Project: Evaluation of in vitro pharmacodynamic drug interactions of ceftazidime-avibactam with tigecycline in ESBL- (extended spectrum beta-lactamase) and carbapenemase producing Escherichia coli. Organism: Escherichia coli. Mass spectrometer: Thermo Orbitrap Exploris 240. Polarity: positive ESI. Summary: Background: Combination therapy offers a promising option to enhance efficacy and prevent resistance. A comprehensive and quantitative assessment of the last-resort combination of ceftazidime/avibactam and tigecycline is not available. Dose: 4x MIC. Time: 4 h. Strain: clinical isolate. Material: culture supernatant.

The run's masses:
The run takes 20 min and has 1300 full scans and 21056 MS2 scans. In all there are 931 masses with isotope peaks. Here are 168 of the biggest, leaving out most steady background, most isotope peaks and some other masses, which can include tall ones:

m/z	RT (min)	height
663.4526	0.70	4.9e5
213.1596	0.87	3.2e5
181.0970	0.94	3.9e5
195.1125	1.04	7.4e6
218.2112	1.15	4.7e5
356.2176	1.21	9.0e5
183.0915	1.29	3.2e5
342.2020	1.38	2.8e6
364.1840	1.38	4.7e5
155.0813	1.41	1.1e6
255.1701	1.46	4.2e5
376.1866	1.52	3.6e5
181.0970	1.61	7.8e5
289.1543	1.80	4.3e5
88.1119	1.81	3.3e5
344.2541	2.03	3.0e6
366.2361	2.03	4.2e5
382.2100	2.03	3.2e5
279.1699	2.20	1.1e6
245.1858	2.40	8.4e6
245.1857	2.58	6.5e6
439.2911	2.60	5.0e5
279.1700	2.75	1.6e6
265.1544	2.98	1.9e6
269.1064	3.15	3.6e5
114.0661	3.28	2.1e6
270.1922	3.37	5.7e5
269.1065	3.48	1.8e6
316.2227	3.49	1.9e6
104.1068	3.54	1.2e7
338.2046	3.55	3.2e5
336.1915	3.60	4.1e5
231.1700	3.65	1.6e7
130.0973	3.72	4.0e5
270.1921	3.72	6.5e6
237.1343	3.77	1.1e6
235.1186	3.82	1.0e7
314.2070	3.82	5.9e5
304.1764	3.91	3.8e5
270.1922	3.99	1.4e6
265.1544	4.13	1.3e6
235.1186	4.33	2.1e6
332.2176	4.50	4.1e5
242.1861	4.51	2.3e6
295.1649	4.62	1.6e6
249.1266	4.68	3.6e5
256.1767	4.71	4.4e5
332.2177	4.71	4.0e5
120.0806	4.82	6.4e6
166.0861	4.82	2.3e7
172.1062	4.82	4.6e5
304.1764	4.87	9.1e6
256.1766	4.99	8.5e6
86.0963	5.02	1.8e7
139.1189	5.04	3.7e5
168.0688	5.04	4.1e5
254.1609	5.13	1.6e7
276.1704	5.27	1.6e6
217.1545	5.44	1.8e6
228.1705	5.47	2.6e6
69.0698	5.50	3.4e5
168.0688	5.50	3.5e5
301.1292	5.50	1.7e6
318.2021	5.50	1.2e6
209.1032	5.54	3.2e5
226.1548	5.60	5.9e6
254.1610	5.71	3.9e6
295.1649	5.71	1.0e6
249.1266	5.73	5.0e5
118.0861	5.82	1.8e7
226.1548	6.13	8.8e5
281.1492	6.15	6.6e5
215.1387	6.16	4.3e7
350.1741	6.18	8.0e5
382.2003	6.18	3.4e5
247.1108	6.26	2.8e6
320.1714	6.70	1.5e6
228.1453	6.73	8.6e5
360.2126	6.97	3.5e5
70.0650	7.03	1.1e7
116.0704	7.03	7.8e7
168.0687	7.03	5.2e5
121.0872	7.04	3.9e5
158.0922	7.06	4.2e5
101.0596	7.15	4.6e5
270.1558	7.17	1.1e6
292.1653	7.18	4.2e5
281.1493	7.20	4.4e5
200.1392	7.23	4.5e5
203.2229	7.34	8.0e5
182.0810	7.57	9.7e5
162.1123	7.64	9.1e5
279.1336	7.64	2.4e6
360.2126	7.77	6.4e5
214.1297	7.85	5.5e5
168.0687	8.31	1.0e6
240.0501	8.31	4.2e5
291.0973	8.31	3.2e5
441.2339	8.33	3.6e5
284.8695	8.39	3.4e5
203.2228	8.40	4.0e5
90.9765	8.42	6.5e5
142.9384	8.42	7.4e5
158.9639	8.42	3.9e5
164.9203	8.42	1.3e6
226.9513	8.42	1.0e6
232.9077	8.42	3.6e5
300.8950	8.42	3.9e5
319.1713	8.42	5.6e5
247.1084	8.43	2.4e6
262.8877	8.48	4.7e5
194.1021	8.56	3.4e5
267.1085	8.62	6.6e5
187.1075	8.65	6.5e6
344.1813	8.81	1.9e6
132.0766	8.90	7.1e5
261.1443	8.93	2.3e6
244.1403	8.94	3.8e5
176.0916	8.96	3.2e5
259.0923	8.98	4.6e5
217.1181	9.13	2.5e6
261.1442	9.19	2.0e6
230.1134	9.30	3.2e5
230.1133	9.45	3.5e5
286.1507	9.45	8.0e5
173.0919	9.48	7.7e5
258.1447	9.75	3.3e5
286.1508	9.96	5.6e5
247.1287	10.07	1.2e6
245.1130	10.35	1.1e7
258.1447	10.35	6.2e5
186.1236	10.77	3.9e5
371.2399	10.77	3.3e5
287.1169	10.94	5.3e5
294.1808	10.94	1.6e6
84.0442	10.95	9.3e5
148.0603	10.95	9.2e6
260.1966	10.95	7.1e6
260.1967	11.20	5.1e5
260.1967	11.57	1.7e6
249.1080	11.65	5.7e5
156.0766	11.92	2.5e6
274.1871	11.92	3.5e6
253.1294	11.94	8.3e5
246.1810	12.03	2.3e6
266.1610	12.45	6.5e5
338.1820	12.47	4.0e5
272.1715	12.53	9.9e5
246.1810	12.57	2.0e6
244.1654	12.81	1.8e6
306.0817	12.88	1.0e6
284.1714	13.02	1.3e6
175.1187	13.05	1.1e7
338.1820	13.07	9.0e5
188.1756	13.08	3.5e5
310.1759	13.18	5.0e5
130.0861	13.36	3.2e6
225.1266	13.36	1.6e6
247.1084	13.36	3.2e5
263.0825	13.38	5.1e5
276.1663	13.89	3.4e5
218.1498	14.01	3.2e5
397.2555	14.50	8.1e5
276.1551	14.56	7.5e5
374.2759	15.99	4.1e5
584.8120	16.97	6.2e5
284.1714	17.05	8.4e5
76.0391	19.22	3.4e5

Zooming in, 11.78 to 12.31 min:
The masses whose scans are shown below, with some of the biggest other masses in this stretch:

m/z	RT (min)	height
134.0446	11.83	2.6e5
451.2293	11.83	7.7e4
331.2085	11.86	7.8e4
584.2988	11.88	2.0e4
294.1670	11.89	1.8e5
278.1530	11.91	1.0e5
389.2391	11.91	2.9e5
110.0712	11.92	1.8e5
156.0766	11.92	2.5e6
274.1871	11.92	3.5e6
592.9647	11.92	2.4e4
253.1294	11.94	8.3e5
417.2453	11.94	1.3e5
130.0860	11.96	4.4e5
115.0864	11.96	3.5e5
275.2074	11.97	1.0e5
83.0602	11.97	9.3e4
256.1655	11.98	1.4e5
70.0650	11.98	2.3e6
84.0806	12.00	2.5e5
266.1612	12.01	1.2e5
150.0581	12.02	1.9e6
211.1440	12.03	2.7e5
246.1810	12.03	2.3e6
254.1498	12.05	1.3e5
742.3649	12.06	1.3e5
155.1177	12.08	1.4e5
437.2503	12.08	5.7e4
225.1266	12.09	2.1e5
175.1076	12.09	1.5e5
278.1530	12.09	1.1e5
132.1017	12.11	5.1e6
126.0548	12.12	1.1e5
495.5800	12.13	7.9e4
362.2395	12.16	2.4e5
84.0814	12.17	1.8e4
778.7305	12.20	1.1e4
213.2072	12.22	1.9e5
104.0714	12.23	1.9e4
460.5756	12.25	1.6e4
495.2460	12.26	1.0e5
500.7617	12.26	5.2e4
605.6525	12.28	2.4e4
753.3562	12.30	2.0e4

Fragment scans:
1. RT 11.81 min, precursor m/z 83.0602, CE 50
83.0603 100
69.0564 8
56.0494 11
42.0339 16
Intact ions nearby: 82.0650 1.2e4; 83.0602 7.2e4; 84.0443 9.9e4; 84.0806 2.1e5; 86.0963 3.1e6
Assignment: The ion is C4H7N2+.
Peak assignments: 83.0603: precursor; 56.0494: C3H6N+; 42.0339: C2H4N+

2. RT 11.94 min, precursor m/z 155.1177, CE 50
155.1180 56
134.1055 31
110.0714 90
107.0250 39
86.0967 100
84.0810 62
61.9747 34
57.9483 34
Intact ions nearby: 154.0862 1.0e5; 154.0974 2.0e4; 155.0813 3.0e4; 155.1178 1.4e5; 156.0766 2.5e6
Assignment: The ion is C8H15N2O+. A better scan would help confirm this.

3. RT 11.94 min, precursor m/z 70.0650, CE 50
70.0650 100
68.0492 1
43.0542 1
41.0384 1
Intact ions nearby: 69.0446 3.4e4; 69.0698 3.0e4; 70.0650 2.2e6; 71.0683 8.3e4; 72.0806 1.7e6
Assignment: The ion is C4H8N+.
Peak assignments: 70.0650: precursor; 43.0542: C3H7+; 41.0384: C3H5+

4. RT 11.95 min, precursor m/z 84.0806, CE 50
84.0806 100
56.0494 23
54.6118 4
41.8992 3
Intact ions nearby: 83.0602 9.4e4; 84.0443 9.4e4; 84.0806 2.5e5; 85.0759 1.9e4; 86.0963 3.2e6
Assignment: The ion is C5H10N+. A better scan would help confirm this.
Possible structures for C5H11NO [M+H-H2O]+ (probability): Prolinol, OCC1CCCN1: 0.16; other: 0.84
Peak assignments: 84.0806: precursor; 56.0494: C3H6N+

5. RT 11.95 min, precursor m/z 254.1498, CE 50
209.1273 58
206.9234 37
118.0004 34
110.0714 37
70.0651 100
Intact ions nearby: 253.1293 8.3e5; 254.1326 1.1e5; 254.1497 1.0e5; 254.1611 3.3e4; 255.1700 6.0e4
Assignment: The ion is C12H20N3O3+. Likely class: Carboxylic acids and derivatives. A better scan would help confirm this. The spectrum may be mixed.
Peak assignments: 110.0714: C5H8N3+; 70.0651: C4H8N+

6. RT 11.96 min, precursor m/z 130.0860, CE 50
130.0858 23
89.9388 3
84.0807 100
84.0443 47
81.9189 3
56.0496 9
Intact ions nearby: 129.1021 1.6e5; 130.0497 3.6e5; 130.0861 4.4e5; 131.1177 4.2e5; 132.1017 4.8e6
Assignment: [M+H]+ of C6H11NO2; best candidate, uncertain: Pipecolic acid, O=C(O)C1CCCCN1.
Possible structures for C6H11NO2 [M+H]+ (probability): Pipecolic acid, O=C(O)C1CCCCN1: 0.70; other: 0.30
Peak assignments: 130.0858: precursor; 84.0807: C5H10N+; 84.0443: C4H6NO+; 56.0496: C3H6N+

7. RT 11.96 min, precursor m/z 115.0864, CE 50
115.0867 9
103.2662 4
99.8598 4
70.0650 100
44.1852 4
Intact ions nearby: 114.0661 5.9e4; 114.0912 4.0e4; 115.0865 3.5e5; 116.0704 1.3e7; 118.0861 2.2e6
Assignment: The ion is C5H11N2O+. A better scan would help confirm this.
Possible structures (probability): 3-aminopiperidin-2-one, NC1CCCNC1=O as [M+H]+: 0.31; Ornithine, NCCCC(N)C(=O)O as [M+H-H2O]+: 0.25; prolinamide, NC(=O)C1CCCN1 as [M+H]+: 0.06; other: 0.38
Peak assignments: 115.0867: precursor; 70.0650: C4H8N+

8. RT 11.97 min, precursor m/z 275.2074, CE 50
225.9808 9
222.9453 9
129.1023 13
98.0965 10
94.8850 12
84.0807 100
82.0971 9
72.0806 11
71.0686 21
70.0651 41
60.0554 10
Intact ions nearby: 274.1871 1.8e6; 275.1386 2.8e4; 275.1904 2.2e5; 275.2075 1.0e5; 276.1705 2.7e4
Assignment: Ion formula probably C12H27N4O3+. The spectrum may be mixed.
Peak assignments: 129.1023: C6H13N2O+; 98.0965: C6H12N+; 84.0807: C5H10N+; 72.0806: C4H10N+; 70.0651: C4H8N+

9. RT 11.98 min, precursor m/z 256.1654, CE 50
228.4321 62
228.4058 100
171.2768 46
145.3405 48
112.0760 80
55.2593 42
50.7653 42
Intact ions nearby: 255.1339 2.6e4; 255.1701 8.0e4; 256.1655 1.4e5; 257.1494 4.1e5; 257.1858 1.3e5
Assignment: The ion is C12H22N3O3+. A better scan would help confirm this. Some main peaks are unassigned, so the spectrum may be mixed.

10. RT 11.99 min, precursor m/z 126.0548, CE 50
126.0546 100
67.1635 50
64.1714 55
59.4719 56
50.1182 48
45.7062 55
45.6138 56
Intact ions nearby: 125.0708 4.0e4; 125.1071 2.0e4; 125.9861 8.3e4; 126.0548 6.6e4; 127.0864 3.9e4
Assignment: Ion formula probably C6H8NO2+. A better scan would help confirm this. Some main peaks are unassigned, so the spectrum may be mixed. The spectrum may be mixed.

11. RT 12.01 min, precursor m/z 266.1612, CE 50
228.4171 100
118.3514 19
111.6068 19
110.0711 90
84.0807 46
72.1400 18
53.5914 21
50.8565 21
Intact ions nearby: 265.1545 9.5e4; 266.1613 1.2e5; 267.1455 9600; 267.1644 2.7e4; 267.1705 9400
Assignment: The ion is C12H20N5O2+. A better scan would help confirm this. Some main peaks are unassigned, so the spectrum may be mixed.

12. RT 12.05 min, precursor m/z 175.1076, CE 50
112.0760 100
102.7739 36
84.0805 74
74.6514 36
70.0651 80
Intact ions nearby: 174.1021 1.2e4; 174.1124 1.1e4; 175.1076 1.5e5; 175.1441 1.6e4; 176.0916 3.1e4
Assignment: The ion is C7H15N2O3+.
Possible structures for C7H14N2O3 [M+H]+ (probability): N-epsilon-Formyl-L-lysine, NC(CCCCNC=O)C(=O)O: 0.14; other: 0.86
Peak assignments: 112.0760: C6H10NO+; 84.0805: C5H10N+; 70.0651: C4H8N+

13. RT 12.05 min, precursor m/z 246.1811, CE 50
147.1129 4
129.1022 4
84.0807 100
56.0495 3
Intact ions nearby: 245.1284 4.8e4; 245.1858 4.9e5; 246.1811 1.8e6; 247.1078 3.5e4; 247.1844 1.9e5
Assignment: C11H24N3O3+; most likely C11H23N3O3 as [M+H]+. No structure assigned.
Peak assignments: 84.0807: C5H10N+

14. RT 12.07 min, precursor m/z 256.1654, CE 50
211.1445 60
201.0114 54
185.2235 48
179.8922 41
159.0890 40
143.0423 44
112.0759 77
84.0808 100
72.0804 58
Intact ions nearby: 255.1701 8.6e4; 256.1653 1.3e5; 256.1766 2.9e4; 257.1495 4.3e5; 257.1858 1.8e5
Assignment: The ion is C12H22N3O3+. Likely class: Carboxylic acids and derivatives. A better scan would help confirm this.
Peak assignments: 211.1445: C11H19N2O2+; 112.0759: C6H10NO+; 84.0808: C5H10N+; 72.0804: C4H10N+

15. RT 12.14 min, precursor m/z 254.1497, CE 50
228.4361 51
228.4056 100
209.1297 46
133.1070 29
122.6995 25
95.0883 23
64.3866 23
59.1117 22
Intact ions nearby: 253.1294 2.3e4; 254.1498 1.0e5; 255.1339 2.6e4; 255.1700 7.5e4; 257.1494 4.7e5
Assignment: The ion is C12H20N3O3+. A better scan would help confirm this. Some main peaks are unassigned, so the spectrum may be mixed.

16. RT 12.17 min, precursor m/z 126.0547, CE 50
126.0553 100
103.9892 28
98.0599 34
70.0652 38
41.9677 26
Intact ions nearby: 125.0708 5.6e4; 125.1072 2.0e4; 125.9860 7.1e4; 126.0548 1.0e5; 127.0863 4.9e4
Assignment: The ion is C6H8NO2+.
Peak assignments: 126.0553: precursor; 98.0599: C5H8NO+; 70.0652: C4H8N+

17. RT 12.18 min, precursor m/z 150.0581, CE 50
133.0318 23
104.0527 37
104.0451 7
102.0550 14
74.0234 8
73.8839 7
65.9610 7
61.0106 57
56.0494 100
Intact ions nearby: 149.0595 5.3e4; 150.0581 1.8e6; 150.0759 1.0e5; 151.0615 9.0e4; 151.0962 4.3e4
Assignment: Methionine, C5H11NO2S, [M+H]+, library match (level 2). SMILES NC(CCSC)C(=O)O.
Peak assignments: 133.0318: C5H9O2S+; 104.0527: C4H10NS+; 102.0550: C4H8NO2+; 61.0106: C2H5S+; 56.0494: C3H6N+

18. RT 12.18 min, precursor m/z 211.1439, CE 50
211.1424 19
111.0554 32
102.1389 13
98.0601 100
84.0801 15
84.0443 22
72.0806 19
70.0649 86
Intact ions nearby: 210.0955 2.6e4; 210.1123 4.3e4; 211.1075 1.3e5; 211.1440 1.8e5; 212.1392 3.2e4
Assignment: The ion is C11H19N2O2+.
Peak assignments: 211.1424: precursor; 111.0554: C5H7N2O+; 98.0601: C5H8NO+; 84.0801: C5H10N+; 84.0443: C4H6NO+; 72.0806: C4H10N+; 70.0649: C4H8N+

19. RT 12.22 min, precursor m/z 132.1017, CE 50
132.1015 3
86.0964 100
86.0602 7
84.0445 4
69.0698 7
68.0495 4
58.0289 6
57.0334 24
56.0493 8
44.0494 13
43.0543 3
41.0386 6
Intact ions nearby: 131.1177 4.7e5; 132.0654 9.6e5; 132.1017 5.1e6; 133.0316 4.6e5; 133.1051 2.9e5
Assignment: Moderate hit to Leucine, CC(C)CC(N)C(=O)O; C6H13NO2 as [M+H]+. The formula is firmer than the structure. Ambiguous: Norleucine (CCCCC(N)C(=O)O) fits too.
Peak assignments: 132.1015: precursor; 86.0964: C5H12N+; 69.0698: C5H9+; 44.0494: C2H6N+; 43.0543: C3H7+; 41.0386: C3H5+

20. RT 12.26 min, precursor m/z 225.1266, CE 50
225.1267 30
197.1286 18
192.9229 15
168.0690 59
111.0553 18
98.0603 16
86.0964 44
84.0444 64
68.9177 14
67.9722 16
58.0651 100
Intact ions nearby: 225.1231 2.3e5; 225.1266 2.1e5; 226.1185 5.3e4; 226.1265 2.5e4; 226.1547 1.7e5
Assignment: The ion is C8H21N2O3S+. Likely class: Organic sulfonic acids and derivatives. A better scan would help confirm this. The spectrum may be mixed.
Peak assignments: 225.1267: precursor; 168.0690: C5H14NO3S+; 111.0553: C5H7N2O+; 98.0603: C5H8NO+; 86.0964: C5H12N+; 84.0444: C4H6NO+; 67.9722: C3S+•; 58.0651: C3H8N+

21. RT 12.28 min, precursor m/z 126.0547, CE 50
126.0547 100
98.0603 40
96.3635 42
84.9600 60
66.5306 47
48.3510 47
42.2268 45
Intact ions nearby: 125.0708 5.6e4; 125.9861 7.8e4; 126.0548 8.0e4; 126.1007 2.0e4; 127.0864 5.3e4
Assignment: The ion is C6H8NO2+. A better scan would help confirm this. Some main peaks are unassigned, so the spectrum may be mixed. The spectrum may be mixed.

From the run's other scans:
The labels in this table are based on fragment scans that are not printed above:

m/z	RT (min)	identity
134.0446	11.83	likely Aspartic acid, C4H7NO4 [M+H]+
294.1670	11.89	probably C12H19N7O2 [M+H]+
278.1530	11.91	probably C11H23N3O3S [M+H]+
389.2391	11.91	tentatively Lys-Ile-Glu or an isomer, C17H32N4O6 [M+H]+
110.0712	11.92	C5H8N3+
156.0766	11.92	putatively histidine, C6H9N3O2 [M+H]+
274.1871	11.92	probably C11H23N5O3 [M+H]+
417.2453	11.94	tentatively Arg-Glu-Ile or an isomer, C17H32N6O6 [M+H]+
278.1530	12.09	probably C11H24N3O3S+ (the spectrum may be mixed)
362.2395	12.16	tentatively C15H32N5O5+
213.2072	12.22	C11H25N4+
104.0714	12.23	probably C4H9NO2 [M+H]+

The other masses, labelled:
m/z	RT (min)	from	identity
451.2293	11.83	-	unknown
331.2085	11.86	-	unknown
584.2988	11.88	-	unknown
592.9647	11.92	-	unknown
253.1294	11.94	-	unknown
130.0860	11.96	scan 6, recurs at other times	tentatively Pipecolic acid, C6H11NO2 [M+H]+ (perhaps background, or a peak's tail)
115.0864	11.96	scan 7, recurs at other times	probably C5H11N2O+ (perhaps background, or a peak's tail)
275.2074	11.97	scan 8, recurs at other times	tentatively C12H27N4O3+ (the spectrum may be mixed) (perhaps background, or a peak's tail)
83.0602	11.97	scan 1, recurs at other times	C4H7N2+ (perhaps background, or a peak's tail)
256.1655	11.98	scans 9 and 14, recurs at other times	probably C12H22N3O3+ (the spectrum may be mixed) (perhaps background, or a peak's tail)
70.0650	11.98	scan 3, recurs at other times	C4H8N+ (perhaps background, or a peak's tail)
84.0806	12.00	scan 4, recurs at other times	probably C5H10N+ (perhaps background, or a peak's tail)
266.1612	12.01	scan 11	probably C12H20N5O2+ (the spectrum may be mixed)
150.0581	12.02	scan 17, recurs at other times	putatively Methionine, C5H11NO2S [M+H]+ (perhaps background, or a peak's tail)
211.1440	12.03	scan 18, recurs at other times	C11H19N2O2+ (perhaps background, or a peak's tail)
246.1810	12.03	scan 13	probably C11H23N3O3 [M+H]+
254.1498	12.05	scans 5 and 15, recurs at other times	probably C12H20N3O3+ (the spectrum may be mixed) (perhaps background, or a peak's tail)
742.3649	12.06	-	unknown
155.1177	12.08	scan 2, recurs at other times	probably C8H15N2O+ (perhaps background, or a peak's tail)
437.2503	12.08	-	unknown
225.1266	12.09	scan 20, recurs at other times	probably C8H21N2O3S+ (the spectrum may be mixed) (perhaps background, or a peak's tail)
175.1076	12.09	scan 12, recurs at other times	C7H15N2O3+ (perhaps background, or a peak's tail)
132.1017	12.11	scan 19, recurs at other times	tentatively Leucine or an isomer, C6H13NO2 [M+H]+ (perhaps background, or a peak's tail)
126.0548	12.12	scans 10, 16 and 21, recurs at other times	tentatively C6H8NO2+ (the spectrum may be mixed) (perhaps background, or a peak's tail)
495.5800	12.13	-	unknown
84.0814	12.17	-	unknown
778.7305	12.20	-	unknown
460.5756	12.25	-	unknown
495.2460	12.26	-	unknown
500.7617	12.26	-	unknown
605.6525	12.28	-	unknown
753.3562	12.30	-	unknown